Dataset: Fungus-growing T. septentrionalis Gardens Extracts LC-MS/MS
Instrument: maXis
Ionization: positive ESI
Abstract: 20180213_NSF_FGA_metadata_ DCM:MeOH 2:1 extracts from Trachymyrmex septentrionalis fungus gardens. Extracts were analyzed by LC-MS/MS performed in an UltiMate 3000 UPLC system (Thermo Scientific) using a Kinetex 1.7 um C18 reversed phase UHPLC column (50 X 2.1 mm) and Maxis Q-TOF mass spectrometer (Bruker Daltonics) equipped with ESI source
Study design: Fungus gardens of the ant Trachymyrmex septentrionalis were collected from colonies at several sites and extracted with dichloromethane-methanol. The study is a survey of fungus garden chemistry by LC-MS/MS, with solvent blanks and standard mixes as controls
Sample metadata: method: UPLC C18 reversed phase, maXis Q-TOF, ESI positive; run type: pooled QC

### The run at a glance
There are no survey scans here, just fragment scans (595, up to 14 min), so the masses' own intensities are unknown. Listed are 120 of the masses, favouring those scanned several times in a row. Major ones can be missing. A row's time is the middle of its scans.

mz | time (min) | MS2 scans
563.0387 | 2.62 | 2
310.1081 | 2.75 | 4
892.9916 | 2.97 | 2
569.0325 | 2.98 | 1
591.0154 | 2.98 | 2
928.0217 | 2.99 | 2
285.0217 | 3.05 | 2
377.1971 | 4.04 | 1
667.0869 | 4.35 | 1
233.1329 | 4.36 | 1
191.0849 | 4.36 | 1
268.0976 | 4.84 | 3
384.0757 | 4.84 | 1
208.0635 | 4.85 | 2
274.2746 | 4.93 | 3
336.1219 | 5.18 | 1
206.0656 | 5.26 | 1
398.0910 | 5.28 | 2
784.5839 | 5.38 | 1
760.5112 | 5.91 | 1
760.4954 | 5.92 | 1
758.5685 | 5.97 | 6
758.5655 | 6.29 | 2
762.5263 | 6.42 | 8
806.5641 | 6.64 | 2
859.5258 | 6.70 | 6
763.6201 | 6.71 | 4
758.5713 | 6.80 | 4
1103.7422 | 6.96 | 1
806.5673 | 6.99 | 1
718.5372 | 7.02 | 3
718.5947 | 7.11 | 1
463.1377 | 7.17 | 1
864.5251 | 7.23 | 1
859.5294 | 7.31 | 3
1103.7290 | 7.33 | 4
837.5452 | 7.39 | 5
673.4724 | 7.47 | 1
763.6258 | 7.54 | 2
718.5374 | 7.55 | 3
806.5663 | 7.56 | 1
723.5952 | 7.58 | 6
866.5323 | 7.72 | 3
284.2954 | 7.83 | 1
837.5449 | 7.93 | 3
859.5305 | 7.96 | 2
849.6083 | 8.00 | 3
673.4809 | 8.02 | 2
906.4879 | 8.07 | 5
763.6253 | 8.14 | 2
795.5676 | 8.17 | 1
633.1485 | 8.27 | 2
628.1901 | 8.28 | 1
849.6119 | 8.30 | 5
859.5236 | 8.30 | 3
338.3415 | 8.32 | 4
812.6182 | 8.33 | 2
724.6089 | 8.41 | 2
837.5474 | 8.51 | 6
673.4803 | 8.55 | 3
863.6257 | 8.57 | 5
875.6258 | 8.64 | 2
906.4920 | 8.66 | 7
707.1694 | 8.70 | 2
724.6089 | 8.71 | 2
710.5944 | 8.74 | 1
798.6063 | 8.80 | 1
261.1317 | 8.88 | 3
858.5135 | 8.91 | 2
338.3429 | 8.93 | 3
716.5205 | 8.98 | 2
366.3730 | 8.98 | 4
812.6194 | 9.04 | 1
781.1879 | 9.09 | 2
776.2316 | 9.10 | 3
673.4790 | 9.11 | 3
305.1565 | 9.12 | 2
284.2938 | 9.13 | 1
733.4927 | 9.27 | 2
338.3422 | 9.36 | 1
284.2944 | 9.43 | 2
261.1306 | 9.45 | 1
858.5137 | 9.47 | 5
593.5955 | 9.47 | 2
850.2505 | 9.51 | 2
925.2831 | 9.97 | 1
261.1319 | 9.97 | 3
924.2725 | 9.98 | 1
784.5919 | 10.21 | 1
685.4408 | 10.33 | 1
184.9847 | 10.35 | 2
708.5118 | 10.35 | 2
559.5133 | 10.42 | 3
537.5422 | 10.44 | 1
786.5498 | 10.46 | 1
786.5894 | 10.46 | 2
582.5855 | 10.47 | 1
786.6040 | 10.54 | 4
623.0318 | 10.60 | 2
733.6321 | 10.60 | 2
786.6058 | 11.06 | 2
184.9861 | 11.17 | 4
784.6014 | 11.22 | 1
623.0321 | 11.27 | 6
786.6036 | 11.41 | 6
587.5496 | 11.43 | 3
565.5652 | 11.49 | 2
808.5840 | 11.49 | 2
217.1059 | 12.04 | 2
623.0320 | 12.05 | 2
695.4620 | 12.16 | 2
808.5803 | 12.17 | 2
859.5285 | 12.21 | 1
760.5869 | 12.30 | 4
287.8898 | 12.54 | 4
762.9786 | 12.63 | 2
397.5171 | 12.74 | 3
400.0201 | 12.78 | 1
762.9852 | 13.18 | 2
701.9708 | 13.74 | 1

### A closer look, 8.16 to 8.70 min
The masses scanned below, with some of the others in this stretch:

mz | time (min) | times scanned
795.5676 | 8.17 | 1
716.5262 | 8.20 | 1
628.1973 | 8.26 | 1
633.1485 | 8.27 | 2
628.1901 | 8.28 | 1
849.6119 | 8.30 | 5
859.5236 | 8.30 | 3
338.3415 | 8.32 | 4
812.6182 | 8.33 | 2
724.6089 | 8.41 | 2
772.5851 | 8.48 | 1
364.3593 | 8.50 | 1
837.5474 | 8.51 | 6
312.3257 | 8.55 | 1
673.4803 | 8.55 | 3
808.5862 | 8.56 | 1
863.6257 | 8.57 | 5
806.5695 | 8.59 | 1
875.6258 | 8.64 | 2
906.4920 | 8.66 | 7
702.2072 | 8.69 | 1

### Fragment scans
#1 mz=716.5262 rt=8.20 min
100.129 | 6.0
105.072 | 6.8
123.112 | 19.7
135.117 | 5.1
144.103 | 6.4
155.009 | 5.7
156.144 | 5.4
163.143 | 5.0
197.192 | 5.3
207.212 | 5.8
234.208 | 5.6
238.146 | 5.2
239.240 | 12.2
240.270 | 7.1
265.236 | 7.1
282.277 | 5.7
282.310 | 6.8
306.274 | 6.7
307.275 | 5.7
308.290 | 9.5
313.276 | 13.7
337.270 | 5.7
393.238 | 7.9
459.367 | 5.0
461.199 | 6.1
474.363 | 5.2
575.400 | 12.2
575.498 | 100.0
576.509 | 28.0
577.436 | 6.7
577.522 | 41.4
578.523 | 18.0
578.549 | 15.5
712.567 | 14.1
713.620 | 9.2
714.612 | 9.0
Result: Best ion formula, uncertain: C39H75NO8P+.
Peak formulas, by exact mass:
135.117: C10H15+
144.103: C7H14NO2+
207.212: C15H27+
234.208: C12H28NO3+
238.146: C13H20NO3+
240.270: C16H34N+
393.238: C19H38O6P+
576.509: C33H71NO4P+ (loss of C6H4O4)
577.522: C37H69O4+ (loss of C2H6NO4P)
578.549: C37H72NO3+ (loss of C2H3O5P)

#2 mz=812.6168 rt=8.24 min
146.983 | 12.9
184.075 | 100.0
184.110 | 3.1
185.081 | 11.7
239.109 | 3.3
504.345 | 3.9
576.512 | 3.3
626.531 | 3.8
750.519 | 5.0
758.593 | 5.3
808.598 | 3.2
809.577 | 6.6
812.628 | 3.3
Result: Likely formula C46H86NO8P ([M+H]+, ion C46H87NO8P+).
Peak formulas, by exact mass:
184.075: C12H10NO+

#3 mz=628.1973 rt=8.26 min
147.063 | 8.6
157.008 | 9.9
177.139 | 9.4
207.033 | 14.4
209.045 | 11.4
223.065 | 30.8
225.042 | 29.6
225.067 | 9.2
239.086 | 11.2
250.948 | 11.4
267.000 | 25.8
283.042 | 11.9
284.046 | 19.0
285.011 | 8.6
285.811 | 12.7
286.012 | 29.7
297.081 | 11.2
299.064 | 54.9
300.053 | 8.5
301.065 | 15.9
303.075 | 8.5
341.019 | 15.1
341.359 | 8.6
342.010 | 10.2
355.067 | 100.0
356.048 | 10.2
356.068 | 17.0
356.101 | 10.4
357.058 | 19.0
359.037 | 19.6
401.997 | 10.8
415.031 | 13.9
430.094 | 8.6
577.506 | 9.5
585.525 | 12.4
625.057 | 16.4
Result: Reads as siloxane background ion. A better scan would help confirm this.

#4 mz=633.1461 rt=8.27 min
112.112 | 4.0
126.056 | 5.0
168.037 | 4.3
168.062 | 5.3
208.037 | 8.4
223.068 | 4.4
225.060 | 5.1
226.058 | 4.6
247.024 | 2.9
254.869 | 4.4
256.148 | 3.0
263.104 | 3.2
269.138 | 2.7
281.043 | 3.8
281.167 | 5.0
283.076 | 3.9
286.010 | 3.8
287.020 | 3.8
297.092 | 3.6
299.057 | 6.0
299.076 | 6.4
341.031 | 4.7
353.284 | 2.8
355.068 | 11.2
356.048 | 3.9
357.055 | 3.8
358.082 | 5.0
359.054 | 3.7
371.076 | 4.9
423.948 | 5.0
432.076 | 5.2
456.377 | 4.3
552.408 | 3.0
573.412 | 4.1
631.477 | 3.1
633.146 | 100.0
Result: Fragments with one fitting formula: 126.056 C6H8NO2+, 112.112 C7H14N+. Formula: undetermined. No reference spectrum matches.

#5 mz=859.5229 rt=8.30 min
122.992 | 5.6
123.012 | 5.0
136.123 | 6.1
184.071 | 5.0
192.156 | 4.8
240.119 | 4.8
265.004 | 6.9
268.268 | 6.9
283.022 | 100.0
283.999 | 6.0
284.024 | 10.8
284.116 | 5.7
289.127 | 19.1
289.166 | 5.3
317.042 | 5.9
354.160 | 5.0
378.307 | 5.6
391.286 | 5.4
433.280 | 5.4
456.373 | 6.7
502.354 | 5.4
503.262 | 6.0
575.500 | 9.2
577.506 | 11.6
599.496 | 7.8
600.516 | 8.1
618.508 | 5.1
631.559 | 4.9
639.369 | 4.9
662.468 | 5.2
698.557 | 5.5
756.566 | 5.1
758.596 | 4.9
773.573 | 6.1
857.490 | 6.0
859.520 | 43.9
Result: A weak lead: PI 34:1, C43H81O13P, [M+Na]+. A better scan would help confirm this.
Peak formulas, by exact mass:
289.166: C14H25O6+
391.286: C24H39O4+
503.262: C21H44O11P+

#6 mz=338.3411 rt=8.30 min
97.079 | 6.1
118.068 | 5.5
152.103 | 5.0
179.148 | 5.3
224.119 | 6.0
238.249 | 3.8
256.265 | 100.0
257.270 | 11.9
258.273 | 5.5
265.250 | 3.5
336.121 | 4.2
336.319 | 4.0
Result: Tentatively N-cyclohexylhexadecanamide, CCCCCCCCCCCCCCCC(=O)NC1CCCCC1 or a related isomer (C22H43NO, [M+H]+). A better scan would help confirm this.
Peak formulas, by exact mass:
256.265: C16H34NO+ (loss of C6H10)

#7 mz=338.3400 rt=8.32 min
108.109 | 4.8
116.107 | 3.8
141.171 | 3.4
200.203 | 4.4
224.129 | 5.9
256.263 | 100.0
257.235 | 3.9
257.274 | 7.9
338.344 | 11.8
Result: Likely formula C22H43NO ([M+H]+, ion C22H44NO+).
Peak formulas, by exact mass:
256.263: C16H34NO+ (loss of C6H10)
338.344: C22H44NO+ (precursor)
Ranked candidates for C22H43NO [M+H]+:
N-cyclohexylhexadecanamide, CCCCCCCCCCCCCCCC(=O)NC1CCCCC1, p=0.15
not listed, p=0.85

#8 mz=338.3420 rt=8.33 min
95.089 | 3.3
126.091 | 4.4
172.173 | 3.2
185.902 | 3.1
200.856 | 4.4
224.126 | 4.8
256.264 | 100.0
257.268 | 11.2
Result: Tentatively N-cyclohexylhexadecanamide, CCCCCCCCCCCCCCCC(=O)NC1CCCCC1 or a related isomer (C22H43NO, [M+H]+). A better scan would help confirm this.
Peak formulas, by exact mass:
126.091: C7H12NO+
256.264: C16H34NO+ (loss of C6H10)

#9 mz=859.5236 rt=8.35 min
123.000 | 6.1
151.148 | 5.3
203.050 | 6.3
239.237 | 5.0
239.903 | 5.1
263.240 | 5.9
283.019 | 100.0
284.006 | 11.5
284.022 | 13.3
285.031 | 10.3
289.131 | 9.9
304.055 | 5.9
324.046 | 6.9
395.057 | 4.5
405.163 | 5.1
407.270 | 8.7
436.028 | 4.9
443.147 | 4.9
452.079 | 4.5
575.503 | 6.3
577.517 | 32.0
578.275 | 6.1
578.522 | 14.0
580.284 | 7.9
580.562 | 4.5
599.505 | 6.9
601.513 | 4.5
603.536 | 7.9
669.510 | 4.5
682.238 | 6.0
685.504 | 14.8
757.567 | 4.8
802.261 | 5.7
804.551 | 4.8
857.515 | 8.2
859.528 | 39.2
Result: A weak lead: PI 34:1, C43H81O13P, [M+Na]+. A better scan would help confirm this.
Peak formulas, by exact mass:
151.148: C11H19+
239.237: C16H31O+
859.528: C43H81NaO13P+ (precursor)

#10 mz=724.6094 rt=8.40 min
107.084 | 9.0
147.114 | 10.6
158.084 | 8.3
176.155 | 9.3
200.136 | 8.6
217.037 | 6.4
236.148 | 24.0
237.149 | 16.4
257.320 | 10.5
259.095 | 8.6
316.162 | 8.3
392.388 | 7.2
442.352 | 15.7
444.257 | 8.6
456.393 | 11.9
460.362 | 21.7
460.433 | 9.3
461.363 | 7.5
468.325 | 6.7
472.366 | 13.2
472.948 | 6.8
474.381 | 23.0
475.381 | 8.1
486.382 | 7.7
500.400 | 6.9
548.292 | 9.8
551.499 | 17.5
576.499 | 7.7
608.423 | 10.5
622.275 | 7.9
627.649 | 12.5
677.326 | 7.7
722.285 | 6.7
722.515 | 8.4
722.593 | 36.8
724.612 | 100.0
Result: Best ion formula, uncertain: C43H82NO7+.

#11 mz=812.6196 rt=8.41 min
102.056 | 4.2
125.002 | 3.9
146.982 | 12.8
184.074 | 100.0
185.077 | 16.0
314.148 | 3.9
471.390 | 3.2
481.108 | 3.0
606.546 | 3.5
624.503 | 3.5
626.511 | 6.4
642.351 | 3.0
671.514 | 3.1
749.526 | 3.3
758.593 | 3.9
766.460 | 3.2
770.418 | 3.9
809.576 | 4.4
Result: Probably PC 38:3, C46H86NO8P, as [M+H]+.
Peak formulas, by exact mass:
184.074: C5H15NO4P+
626.511: C33H73NO7P+ (loss of C13H14O)

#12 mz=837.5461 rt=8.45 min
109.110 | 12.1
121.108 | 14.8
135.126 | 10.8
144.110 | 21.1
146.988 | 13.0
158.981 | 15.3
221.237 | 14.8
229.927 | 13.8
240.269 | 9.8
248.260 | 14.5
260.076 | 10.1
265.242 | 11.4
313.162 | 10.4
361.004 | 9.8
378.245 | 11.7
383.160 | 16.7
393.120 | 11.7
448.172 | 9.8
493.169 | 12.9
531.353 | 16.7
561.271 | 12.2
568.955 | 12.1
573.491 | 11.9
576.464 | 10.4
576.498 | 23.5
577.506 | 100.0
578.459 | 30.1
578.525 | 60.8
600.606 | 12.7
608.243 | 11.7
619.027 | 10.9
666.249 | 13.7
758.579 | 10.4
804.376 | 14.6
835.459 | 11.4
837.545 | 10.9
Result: Best ion formula, uncertain: C43H82O13P+. A better scan would help confirm this.
Peak formulas, by exact mass:
313.162: C16H25O6+
383.160: C19H28O6P+
393.120: C19H21O9+
531.353: C28H51O9+
561.271: C23H46O13P+
573.491: C37H65O4+
577.506: C33H69O7+
578.459: C35H62O6+•
837.545: C43H82O13P+ (precursor)

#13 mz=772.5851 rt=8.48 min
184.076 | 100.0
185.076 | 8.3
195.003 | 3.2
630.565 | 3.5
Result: Likely formula C43H82NO8P ([M+H]+, ion C43H83NO8P+).
Peak formulas, by exact mass:
184.076: C12H10NO+

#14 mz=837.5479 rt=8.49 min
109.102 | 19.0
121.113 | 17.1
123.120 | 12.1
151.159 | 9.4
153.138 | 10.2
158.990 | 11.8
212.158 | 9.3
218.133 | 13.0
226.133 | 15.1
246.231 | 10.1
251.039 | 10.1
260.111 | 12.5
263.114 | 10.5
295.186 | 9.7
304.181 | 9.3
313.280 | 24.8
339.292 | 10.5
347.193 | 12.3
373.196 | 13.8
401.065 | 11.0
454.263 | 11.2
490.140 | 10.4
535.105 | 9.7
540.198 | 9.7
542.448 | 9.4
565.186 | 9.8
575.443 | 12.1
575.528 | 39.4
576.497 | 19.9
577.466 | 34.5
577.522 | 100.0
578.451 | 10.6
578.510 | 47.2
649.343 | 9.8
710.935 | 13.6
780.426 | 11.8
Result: Likely formula C43H81O13P ([M+H]+, ion C43H82O13P+). Class: Glycerophospholipids.
Peak formulas, by exact mass:
109.102: C8H13+
251.039: C8H11O9+
263.114: C11H19O7+
339.292: C21H39O3+
575.443: C32H64O6P+
577.466: C32H65O8+
577.522: C37H69O4+
578.451: C35H62O6+•
578.510: C40H66O2+•

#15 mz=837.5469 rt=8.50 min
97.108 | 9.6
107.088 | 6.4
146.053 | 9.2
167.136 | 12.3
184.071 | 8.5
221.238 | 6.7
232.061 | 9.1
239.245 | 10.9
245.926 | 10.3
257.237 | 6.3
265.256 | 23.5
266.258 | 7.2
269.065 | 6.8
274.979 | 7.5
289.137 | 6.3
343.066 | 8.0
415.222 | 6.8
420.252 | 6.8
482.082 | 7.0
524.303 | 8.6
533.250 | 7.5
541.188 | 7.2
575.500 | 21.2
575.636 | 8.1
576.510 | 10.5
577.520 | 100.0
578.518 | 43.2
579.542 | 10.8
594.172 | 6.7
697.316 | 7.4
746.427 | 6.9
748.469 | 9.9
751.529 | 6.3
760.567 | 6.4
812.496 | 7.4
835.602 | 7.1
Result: Likely formula C43H81O13P ([M+H]+, ion C43H82O13P+).
Peak formulas, by exact mass:
269.065: C12H13O7+
274.979: C5H8O11P+
415.222: C21H36O6P+
576.510: C37H68O4+•
577.520: C37H69O4+

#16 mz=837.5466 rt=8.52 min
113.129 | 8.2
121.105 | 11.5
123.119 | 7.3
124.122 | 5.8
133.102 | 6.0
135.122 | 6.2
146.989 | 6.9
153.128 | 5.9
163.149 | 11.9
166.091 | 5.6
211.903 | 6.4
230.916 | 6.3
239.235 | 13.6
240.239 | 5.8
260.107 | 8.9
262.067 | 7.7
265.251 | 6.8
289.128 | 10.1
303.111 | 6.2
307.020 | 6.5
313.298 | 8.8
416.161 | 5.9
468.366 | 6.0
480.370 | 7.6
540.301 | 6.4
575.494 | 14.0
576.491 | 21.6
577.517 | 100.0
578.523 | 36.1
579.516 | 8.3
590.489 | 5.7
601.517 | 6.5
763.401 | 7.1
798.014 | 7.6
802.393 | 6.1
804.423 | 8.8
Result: Probably PI 34:1, C43H81O13P, as [M+H]+.
Peak formulas, by exact mass:
133.102: C10H13+
153.128: C10H17O+
163.149: C12H19+
265.251: C18H33O+
289.128: C13H21O7+
307.020: C10H12O9P+
577.517: C37H69O4+
601.517: C39H69O4+

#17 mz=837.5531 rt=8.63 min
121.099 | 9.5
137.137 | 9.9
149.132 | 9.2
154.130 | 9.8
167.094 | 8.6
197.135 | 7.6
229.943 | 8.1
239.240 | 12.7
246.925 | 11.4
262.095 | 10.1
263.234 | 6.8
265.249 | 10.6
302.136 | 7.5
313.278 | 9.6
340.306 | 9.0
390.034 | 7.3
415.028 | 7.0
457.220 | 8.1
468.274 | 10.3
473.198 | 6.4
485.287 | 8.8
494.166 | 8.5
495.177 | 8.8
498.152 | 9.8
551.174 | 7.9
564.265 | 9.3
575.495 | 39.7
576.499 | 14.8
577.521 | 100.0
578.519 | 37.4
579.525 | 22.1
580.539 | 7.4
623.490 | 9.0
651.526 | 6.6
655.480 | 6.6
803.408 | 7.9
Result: Best ion formula, uncertain: C43H82O13P+. A better scan would help confirm this.
Peak formulas, by exact mass:
149.132: C11H17+
468.274: C25H40O8+•
485.287: C22H46O9P+
577.521: C37H69O4+
623.490: C37H67O7+
655.480: C37H67O9+ (loss of C6H15O4P)

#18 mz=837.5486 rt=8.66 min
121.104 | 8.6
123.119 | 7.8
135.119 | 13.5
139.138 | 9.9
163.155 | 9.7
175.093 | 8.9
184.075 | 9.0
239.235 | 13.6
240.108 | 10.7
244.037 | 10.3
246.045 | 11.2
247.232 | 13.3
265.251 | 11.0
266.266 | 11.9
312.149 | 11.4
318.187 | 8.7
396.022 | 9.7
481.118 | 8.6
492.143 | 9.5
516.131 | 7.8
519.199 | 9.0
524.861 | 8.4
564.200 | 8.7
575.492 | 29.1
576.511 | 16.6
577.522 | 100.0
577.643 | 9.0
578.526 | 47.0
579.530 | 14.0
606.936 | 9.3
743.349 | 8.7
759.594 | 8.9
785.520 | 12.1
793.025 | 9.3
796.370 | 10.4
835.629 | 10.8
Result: Likely formula C43H81O13P ([M+H]+, ion C43H82O13P+).
Peak formulas, by exact mass:
239.235: C16H31O+
244.037: C13H8O5+•
265.251: C18H33O+
576.511: C37H68O4+•
577.522: C37H69O4+
785.520: C39H78O13P+ (loss of C4H4)

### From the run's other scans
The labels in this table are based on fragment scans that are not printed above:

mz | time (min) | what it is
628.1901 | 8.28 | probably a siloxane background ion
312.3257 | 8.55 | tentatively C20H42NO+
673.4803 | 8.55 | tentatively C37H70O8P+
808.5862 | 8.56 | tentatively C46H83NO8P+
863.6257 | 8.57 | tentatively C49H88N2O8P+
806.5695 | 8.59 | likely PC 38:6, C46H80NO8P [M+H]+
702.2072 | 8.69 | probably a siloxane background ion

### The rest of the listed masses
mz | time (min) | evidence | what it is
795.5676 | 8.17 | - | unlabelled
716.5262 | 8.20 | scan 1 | tentatively C39H75NO8P+
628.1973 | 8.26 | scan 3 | probably a siloxane background ion
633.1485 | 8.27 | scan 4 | unlabelled
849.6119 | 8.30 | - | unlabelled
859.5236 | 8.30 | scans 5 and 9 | tentatively PI 34:1, C43H81O13P [M+Na]+
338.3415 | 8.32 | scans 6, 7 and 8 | tentatively N-cyclohexylhexadecanamide or an isomer, C22H43NO [M+H]+, usually a lab contaminant
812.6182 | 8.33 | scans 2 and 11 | likely PC 38:3, C46H86NO8P [M+H]+
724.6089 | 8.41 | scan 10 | tentatively C43H82NO7+
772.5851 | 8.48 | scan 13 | probably C43H82NO8P [M+H]+
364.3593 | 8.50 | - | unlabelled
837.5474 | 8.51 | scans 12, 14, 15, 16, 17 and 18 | likely PI 34:1, C43H81O13P [M+H]+
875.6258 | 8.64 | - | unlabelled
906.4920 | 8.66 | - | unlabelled